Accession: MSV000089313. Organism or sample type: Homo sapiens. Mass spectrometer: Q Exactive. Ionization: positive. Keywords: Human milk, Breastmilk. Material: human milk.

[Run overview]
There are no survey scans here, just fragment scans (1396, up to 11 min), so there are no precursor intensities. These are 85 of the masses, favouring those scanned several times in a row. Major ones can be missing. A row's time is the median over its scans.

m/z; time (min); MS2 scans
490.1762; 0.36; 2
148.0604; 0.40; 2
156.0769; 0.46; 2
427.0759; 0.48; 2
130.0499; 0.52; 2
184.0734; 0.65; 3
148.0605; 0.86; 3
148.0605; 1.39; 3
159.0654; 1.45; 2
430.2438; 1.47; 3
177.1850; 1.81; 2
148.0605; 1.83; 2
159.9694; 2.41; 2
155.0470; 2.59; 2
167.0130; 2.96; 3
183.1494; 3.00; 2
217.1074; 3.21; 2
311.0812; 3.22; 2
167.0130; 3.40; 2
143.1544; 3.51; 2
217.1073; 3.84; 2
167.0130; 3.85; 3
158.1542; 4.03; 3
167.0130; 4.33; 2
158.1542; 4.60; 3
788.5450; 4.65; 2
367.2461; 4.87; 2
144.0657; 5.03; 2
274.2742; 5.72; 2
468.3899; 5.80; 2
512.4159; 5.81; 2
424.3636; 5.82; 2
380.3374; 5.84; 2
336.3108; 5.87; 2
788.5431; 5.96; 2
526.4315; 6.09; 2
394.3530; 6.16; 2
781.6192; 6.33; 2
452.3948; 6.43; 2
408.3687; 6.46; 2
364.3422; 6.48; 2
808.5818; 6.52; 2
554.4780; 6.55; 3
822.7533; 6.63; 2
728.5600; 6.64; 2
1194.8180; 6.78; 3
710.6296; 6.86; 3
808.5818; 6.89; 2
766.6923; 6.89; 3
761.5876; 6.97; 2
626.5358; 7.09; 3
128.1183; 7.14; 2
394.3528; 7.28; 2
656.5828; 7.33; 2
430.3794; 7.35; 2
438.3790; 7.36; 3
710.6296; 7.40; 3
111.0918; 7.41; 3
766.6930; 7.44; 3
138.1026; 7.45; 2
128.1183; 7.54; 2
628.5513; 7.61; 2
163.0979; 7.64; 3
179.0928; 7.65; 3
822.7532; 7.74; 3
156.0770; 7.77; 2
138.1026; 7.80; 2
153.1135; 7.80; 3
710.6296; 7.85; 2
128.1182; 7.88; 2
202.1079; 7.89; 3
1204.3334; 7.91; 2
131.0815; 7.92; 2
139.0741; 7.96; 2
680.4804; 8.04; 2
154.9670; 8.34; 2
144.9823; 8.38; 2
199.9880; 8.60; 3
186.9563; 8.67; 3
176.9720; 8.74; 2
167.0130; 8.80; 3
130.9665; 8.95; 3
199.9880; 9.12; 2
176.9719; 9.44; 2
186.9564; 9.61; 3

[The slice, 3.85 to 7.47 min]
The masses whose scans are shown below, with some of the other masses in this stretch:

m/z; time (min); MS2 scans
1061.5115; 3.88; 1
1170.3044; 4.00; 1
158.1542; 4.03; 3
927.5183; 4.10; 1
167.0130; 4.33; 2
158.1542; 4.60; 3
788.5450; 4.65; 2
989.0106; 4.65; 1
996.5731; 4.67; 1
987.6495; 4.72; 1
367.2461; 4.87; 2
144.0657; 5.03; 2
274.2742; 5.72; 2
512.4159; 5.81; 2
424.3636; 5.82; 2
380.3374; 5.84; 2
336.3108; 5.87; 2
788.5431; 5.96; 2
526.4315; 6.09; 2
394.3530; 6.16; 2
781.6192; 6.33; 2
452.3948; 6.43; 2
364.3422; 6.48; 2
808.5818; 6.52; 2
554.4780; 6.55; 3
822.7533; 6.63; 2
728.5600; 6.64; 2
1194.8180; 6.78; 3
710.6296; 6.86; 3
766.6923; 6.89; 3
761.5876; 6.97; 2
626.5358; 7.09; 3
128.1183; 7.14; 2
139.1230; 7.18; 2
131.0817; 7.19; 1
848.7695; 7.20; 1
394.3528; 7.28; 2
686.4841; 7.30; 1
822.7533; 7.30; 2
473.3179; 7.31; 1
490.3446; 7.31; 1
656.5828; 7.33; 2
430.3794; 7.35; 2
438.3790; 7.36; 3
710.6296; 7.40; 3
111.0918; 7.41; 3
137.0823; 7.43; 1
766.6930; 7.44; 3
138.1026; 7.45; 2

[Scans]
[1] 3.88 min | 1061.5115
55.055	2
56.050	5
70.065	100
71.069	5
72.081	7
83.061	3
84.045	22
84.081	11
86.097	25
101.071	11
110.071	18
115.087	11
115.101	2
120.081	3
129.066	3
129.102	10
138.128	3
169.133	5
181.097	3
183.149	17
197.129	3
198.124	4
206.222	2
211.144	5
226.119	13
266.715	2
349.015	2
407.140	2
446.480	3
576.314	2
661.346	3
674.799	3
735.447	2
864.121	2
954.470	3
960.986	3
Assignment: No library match. No formula scored well. Small ions: 129.102 C6H13N2O+, 115.087 C5H11N2O+, 110.071 C5H8N3+, 101.071 C4H9N2O+, 86.097 C5H12N+, 84.081 C5H10N+, 84.045 C4H6NO+, 72.081 C4H10N+, 70.065 C4H8N+, 56.050 C3H6N+.

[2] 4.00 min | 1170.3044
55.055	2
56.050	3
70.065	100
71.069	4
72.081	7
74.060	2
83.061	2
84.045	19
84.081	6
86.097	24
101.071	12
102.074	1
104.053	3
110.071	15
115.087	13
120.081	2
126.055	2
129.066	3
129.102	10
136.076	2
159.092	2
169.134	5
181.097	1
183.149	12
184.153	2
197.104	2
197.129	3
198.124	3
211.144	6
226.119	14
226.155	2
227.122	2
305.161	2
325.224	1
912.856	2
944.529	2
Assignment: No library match. No formula scored well. Small ions: 169.134 C9H17N2O+, 129.102 C6H13N2O+, 115.087 C5H11N2O+, 110.071 C5H8N3+, 101.071 C4H9N2O+, 86.097 C5H12N+, 84.081 C5H10N+, 84.045 C4H6NO+, 72.081 C4H10N+, 70.065 C4H8N+.

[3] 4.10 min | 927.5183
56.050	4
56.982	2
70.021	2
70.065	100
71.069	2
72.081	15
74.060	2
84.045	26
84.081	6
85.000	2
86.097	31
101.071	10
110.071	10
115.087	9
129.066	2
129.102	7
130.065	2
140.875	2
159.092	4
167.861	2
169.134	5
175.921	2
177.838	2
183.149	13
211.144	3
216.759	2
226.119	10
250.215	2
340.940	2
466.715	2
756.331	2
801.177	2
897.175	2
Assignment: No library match. No formula scored well. Small ions: 129.102 C6H13N2O+, 115.087 C5H11N2O+, 110.071 C5H8N3+, 101.071 C4H9N2O+, 86.097 C5H12N+, 84.081 C5H10N+, 84.045 C4H6NO+, 72.081 C4H10N+, 70.065 C4H8N+.

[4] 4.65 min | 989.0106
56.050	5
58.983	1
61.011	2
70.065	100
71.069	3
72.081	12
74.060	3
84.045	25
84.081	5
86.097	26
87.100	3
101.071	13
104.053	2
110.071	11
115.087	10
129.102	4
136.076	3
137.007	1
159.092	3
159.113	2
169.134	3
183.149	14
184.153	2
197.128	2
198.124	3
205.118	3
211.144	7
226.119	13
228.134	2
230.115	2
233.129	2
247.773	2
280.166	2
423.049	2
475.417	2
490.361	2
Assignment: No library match. No formula scored well. Small ions: 115.087 C5H11N2O+, 110.071 C5H8N3+, 101.071 C4H9N2O+, 86.097 C5H12N+, 84.081 C5H10N+, 84.045 C4H6NO+, 72.081 C4H10N+, 70.065 C4H8N+.

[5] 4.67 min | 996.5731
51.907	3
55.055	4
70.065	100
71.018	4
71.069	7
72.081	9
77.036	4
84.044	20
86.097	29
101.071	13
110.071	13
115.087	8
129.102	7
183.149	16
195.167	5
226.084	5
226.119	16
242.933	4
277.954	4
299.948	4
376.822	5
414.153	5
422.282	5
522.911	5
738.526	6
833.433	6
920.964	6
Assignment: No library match. No formula scored well. Small ions: 129.102 C6H13N2O+, 115.087 C5H11N2O+, 110.071 C5H8N3+, 101.071 C4H9N2O+, 86.097 C5H12N+, 84.044 C4H6NO+, 72.081 C4H10N+, 70.065 C4H8N+.

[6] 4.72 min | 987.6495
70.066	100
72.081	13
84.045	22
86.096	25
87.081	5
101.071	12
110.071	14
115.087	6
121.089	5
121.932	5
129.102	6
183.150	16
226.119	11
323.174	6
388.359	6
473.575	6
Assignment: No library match. No formula scored well. Small ions: 129.102 C6H13N2O+, 115.087 C5H11N2O+, 110.071 C5H8N3+, 101.071 C4H9N2O+, 86.096 C5H12N+, 84.045 C4H6NO+, 72.081 C4H10N+, 70.066 C4H8N+.

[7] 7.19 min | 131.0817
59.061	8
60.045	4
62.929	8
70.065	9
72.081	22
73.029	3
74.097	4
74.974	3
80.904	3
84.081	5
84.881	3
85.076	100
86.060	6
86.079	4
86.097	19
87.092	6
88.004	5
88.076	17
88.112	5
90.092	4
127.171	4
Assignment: C5H11N2O2+; most likely C5H10N2O2 as [M+H]+. No structure assigned. (p = 0.91). Class: Carboxylic acids and derivatives.
Structure candidates for C5H10N2O2 [M+H]+, most likely first:
  0.07 5-methylpyrazolidine-3-carboxylic acid, CC1CC(C(=O)O)NN1
  0.06 O=C(O)C1CCCNN1
  0.03 2-(1-aminoethylideneamino)propanoic acid, CC(N)=NC(C)C(=O)O
  0.84 something else
Peaks:
  59.061 C2H7N2+ (loss of C3H4O2)
  70.065 C4H8N+ (loss of CH3NO2)
  72.081 C4H10N+ (loss of CHNO2)
  85.076 C4H9N2+ (loss of CH2O2)
  86.060 C4H8NO+ (loss of CH3NO)
  87.092 C4H11N2+ (loss of CO2)
  88.076 C4H10NO+ (loss of HNCO)

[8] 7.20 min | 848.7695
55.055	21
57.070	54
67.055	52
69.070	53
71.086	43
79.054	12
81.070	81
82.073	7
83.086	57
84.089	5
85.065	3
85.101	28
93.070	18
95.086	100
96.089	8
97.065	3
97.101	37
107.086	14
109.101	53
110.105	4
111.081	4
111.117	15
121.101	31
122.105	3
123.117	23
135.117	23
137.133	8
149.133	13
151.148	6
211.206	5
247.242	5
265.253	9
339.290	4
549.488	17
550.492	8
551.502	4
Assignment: Best ion formula, uncertain: C53H102NO6+.
Peaks:
  55.055 C4H7+
  57.070 C4H9+
  67.055 C5H7+
  69.070 C5H9+
  71.086 C5H11+
  79.054 C6H7+
  81.070 C6H9+
  83.086 C6H11+
  85.101 C6H13+
  93.070 C7H9+
  95.086 C7H11+
  97.101 C7H13+
  107.086 C8H11+
  109.101 C8H13+
  111.117 C8H15+
  121.101 C9H13+
  123.117 C9H15+
  135.117 C10H15+
  137.133 C10H17+
  149.133 C11H17+
  151.148 C11H19+
  211.206 C14H27O+
  247.242 C18H31+
  265.253 C18H33O+
  549.488 C35H65O4+

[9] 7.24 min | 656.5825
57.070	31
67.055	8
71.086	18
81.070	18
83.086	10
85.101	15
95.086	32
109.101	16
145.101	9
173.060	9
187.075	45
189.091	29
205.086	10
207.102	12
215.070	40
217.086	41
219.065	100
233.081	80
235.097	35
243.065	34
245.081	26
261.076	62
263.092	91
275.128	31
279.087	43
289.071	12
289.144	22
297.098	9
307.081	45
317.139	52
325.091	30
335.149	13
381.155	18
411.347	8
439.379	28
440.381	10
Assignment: Level 3: TG 36:0 | C39H74O6 | [M+NH4]+.
Peaks:
  57.070 C4H9+
  67.055 C5H7+
  71.086 C5H11+
  81.070 C6H9+
  83.086 C6H11+
  85.101 C6H13+
  95.086 C7H11+
  109.101 C8H13+
  145.101 C11H13+
  173.060 C11H9O2+
  187.075 C12H11O2+
  189.091 C12H13O2+
  205.086 C12H13O3+
  207.102 C12H15O3+
  411.347 C25H47O4+
  439.379 C27H51O4+

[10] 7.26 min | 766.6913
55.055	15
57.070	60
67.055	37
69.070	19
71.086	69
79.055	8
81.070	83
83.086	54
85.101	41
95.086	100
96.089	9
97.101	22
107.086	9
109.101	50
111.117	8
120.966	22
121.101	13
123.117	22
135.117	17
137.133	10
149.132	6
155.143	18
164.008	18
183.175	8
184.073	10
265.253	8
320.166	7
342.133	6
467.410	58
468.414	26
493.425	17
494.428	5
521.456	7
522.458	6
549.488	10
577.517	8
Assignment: Level 3: TG 44:1 | C47H88O6 | [M+NH4]+.
Peaks:
  55.055 C4H7+
  57.070 C4H9+
  67.055 C5H7+
  69.070 C5H9+
  71.086 C5H11+
  79.055 C6H7+
  81.070 C6H9+
  83.086 C6H11+
  85.101 C6H13+
  95.086 C7H11+
  97.101 C7H13+
  107.086 C8H11+
  109.101 C8H13+
  111.117 C8H15+
  121.101 C9H13+
  123.117 C9H15+
  135.117 C10H15+
  137.133 C10H17+
  149.132 C11H17+
  155.143 C10H19O+
  183.175 C12H23O+
  265.253 C18H33O+
  467.410 C29H55O4+
  493.425 C31H57O4+
  521.456 C33H61O4+
  549.488 C35H65O4+

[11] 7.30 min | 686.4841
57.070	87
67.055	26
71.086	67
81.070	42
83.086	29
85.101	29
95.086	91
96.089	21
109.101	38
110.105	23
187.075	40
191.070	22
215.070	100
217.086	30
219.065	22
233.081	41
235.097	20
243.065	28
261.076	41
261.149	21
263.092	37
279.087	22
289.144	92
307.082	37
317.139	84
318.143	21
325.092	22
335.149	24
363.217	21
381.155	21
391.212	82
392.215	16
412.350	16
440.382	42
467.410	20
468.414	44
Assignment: Best ion formula, uncertain: C37H68NO10+. A better scan would help confirm this. (p = 0.72).
Peaks:
  57.070 C4H9+
  67.055 C5H7+
  71.086 C5H11+
  81.070 C6H9+
  83.086 C6H11+
  85.101 C6H13+
  95.086 C7H11+
  109.101 C8H13+
  187.075 C12H11O2+
  191.070 C11H11O3+
  215.070 C13H11O3+
  217.086 C13H13O3+
  219.065 C12H11O4+
  233.081 C13H13O4+
  235.097 C13H15O4+
  243.065 C14H11O4+
  261.076 C14H13O5+
  261.149 C16H21O3+
  263.092 C14H15O5+
  279.087 C14H15O6+
  289.144 C17H21O4+
  307.082 C15H15O7+
  317.139 C18H21O5+
  325.092 C15H17O8+
  335.149 C18H23O6+
  363.217 C21H31O5+
  467.410 C29H55O4+

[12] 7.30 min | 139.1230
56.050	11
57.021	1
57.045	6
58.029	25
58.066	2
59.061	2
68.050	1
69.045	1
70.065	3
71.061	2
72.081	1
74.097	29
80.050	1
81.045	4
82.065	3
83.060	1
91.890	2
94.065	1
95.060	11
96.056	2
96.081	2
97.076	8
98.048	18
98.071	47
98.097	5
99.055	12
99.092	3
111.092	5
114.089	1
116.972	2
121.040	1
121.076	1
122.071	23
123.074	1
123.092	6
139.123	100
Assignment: Best ion formula, uncertain: C8H15N2+. A better scan would help confirm this.

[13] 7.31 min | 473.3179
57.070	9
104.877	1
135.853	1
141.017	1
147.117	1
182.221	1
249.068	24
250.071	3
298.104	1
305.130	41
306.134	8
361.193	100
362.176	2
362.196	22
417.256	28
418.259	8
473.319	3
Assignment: C29H46O3P+; most likely C29H45O3P as [M+H]+. No structure assigned. (p = 0.94). Class: Benzene and substituted derivatives.
Structure candidates for C29H45O3P [M+H]+, most likely first:
  0.25 CC(C)(C)c1ccc(OP(C)(=O)Oc2ccc(C(C)(C)C)cc2C(C)(C)C)c(C(C)(C)C)c1
  0.14 bis(2,4-ditert-butylphenyl) methyl phosphite, COP(Oc1ccc(C(C)(C)C)cc1C(C)(C)C)Oc1ccc(C(C)(C)C)cc1C(C)(C)C
  0.11 Cc1cc(C(C)(C)C)c(OP(O)Oc2ccc(C(C)(C)C)cc2C(C)(C)C)c(C(C)(C)C)c1
  0.50 something else
Peaks:
  57.070 C4H9+
  249.068 C13H14O3P+
  305.130 C17H22O3P+
  361.193 C21H30O3P+
  417.256 C25H38O3P+ (loss of C4H8)
  473.319 precursor

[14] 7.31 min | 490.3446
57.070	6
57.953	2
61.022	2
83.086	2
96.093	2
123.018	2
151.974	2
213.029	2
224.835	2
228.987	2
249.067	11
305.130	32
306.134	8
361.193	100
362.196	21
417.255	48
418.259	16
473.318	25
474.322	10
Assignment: Elutes with scan 13, and together they fit one molecule, C29H45O3P, as [M+H]+ there and [M+NH4]+ here. That would make the ion C29H49NO3P+.
Structure candidates for C29H45O3P [M+NH4]+, most likely first:
  0.29 bis(2,4-ditert-butylphenyl) methyl phosphite, COP(Oc1ccc(C(C)(C)C)cc1C(C)(C)C)Oc1ccc(C(C)(C)C)cc1C(C)(C)C
  0.08 CC(C)(C)c1ccc(OP(C)(=O)Oc2ccc(C(C)(C)C)cc2C(C)(C)C)c(C(C)(C)C)c1
  0.63 something else
Peaks:
  57.070 C4H9+
  249.067 C13H14O3P+
  305.130 C17H22O3P+
  361.193 C21H30O3P+
  417.255 C25H38O3P+ (loss of C4H11N)
  473.318 C29H46O3P+ (loss of NH3)

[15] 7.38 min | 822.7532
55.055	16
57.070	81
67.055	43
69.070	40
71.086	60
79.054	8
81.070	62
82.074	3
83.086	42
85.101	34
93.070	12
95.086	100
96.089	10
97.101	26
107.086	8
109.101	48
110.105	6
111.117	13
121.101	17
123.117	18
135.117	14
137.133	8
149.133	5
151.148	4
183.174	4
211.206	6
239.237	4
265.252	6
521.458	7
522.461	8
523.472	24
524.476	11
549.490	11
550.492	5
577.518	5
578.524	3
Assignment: Level 3: TG 48:1 | C51H96O6 | [M+NH4]+.
Peaks:
  55.055 C4H7+
  57.070 C4H9+
  67.055 C5H7+
  69.070 C5H9+
  71.086 C5H11+
  79.054 C6H7+
  81.070 C6H9+
  83.086 C6H11+
  85.101 C6H13+
  93.070 C7H9+
  95.086 C7H11+
  97.101 C7H13+
  107.086 C8H11+
  109.101 C8H13+
  111.117 C8H15+
  121.101 C9H13+
  123.117 C9H15+
  135.117 C10H15+
  137.133 C10H17+
  149.133 C11H17+
  151.148 C11H19+
  183.174 C12H23O+
  211.206 C14H27O+
  265.252 C18H33O+
  521.458 C33H61O4+
  523.472 C33H63O4+
  549.490 C35H65O4+
  577.518 C37H69O4+

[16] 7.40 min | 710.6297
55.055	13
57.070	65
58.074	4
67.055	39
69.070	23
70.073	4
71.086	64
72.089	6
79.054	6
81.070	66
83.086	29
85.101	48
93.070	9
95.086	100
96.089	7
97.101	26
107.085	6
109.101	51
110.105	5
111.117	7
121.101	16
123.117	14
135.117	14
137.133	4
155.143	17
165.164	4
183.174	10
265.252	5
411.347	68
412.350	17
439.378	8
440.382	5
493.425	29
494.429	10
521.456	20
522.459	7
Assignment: [M+NH4]+ of TG 40:1, C43H80O6 (rule-based lipid annotation).
Peaks:
  55.055 C4H7+
  57.070 C4H9+
  67.055 C5H7+
  69.070 C5H9+
  71.086 C5H11+
  79.054 C6H7+
  81.070 C6H9+
  83.086 C6H11+
  85.101 C6H13+
  93.070 C7H9+
  95.086 C7H11+
  97.101 C7H13+
  107.085 C8H11+
  109.101 C8H13+
  111.117 C8H15+
  121.101 C9H13+
  123.117 C9H15+
  135.117 C10H15+
  155.143 C10H19O+
  183.174 C12H23O+
  265.252 C18H33O+
  411.347 C25H47O4+
  439.378 C27H51O4+
  493.425 C31H57O4+
  521.456 C33H61O4+

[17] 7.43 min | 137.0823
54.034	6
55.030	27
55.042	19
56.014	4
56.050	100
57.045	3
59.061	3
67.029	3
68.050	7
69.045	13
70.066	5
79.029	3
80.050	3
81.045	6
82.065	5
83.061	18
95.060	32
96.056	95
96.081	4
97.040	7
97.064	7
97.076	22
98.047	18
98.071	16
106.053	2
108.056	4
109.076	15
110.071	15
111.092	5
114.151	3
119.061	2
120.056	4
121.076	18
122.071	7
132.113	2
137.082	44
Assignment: Composition C6H9N4+; not identified further. (p = 0.99).
Peaks:
  54.034 C3H4N+ (loss of C3H5N3)
  55.030 C2H3N2+ (loss of C4H6N2)
  56.050 C3H6N+ (loss of C3H3N3)
  68.050 C4H6N+ (loss of C2H3N3)
  69.045 C3H5N2+ (loss of C3H4N2)
  70.066 C4H8N+ (loss of C2HN3)
  81.045 C4H5N2+ (loss of C2H4N2)
  82.065 C5H8N+ (loss of CHN3)
  83.061 C4H7N2+ (loss of C2H2N2)
  95.060 C5H7N2+ (loss of CH2N2)
  96.056 C4H6N3+ (loss of C2H3N)
  97.076 C5H9N2+ (loss of CN2)
  98.071 C4H8N3+ (loss of C2HN)
  110.071 C5H8N3+ (loss of HCN)
  137.082 precursor

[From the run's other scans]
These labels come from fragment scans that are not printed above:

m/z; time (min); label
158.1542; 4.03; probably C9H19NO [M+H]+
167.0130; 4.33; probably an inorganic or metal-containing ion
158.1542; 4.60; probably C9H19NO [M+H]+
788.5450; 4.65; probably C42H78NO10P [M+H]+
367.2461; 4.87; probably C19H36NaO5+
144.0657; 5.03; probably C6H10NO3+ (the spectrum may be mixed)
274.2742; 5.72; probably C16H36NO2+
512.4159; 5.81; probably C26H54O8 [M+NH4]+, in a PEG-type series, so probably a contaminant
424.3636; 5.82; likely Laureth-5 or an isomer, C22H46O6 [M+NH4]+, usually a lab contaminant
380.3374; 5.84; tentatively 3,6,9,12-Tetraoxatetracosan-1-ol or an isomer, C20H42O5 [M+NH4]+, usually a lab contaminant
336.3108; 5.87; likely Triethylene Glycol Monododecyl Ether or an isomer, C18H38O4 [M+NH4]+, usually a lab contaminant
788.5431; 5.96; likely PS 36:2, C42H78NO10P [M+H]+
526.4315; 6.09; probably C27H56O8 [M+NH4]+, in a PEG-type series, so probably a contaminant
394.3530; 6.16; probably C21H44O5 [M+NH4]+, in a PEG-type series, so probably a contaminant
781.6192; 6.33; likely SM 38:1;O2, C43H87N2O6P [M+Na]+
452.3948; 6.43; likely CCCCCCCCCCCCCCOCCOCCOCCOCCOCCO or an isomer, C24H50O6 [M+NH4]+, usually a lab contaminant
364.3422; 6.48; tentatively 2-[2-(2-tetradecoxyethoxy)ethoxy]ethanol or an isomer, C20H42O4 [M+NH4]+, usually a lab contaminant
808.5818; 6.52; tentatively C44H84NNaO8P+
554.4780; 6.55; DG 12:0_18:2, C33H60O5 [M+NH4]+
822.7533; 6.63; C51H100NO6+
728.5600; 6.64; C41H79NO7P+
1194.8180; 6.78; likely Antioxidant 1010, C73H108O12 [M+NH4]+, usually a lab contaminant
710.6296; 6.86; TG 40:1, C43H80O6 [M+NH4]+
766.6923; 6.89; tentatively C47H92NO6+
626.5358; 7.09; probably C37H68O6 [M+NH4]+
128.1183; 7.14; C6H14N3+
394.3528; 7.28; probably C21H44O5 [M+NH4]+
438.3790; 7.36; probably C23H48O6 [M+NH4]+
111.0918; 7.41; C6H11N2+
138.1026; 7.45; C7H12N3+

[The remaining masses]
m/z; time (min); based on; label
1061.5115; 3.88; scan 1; unlabelled
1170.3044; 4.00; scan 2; unlabelled
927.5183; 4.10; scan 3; unlabelled
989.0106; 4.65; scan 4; unlabelled
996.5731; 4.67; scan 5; unlabelled
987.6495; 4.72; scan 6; unlabelled
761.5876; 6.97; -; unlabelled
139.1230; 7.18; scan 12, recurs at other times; tentatively C8H15N2+ (perhaps background, or a peak's tail)
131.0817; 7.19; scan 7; probably C5H10N2O2 [M+H]+
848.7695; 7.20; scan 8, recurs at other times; tentatively C53H102NO6+ (perhaps background, or a peak's tail)
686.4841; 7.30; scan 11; tentatively C37H68NO10+
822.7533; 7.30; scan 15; TG 48:1, C51H96O6 [M+NH4]+
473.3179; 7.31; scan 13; probably C29H45O3P [M+H]+
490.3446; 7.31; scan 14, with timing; probably [M+NH4]+ of the molecule that gives 473.3179 (C29H45O3P)
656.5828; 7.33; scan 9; TG 36:0, C39H74O6 [M+NH4]+
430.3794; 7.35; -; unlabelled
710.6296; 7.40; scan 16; TG 40:1, C43H80O6 [M+NH4]+
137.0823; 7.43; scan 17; C6H9N4+
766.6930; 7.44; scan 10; TG 44:1, C47H88O6 [M+NH4]+

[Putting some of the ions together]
- At 7.31 min, 2 masses probably come from one molecule, C29H45O3P: 473.3179 [M+H]+ and 490.3446 [M+NH4]+.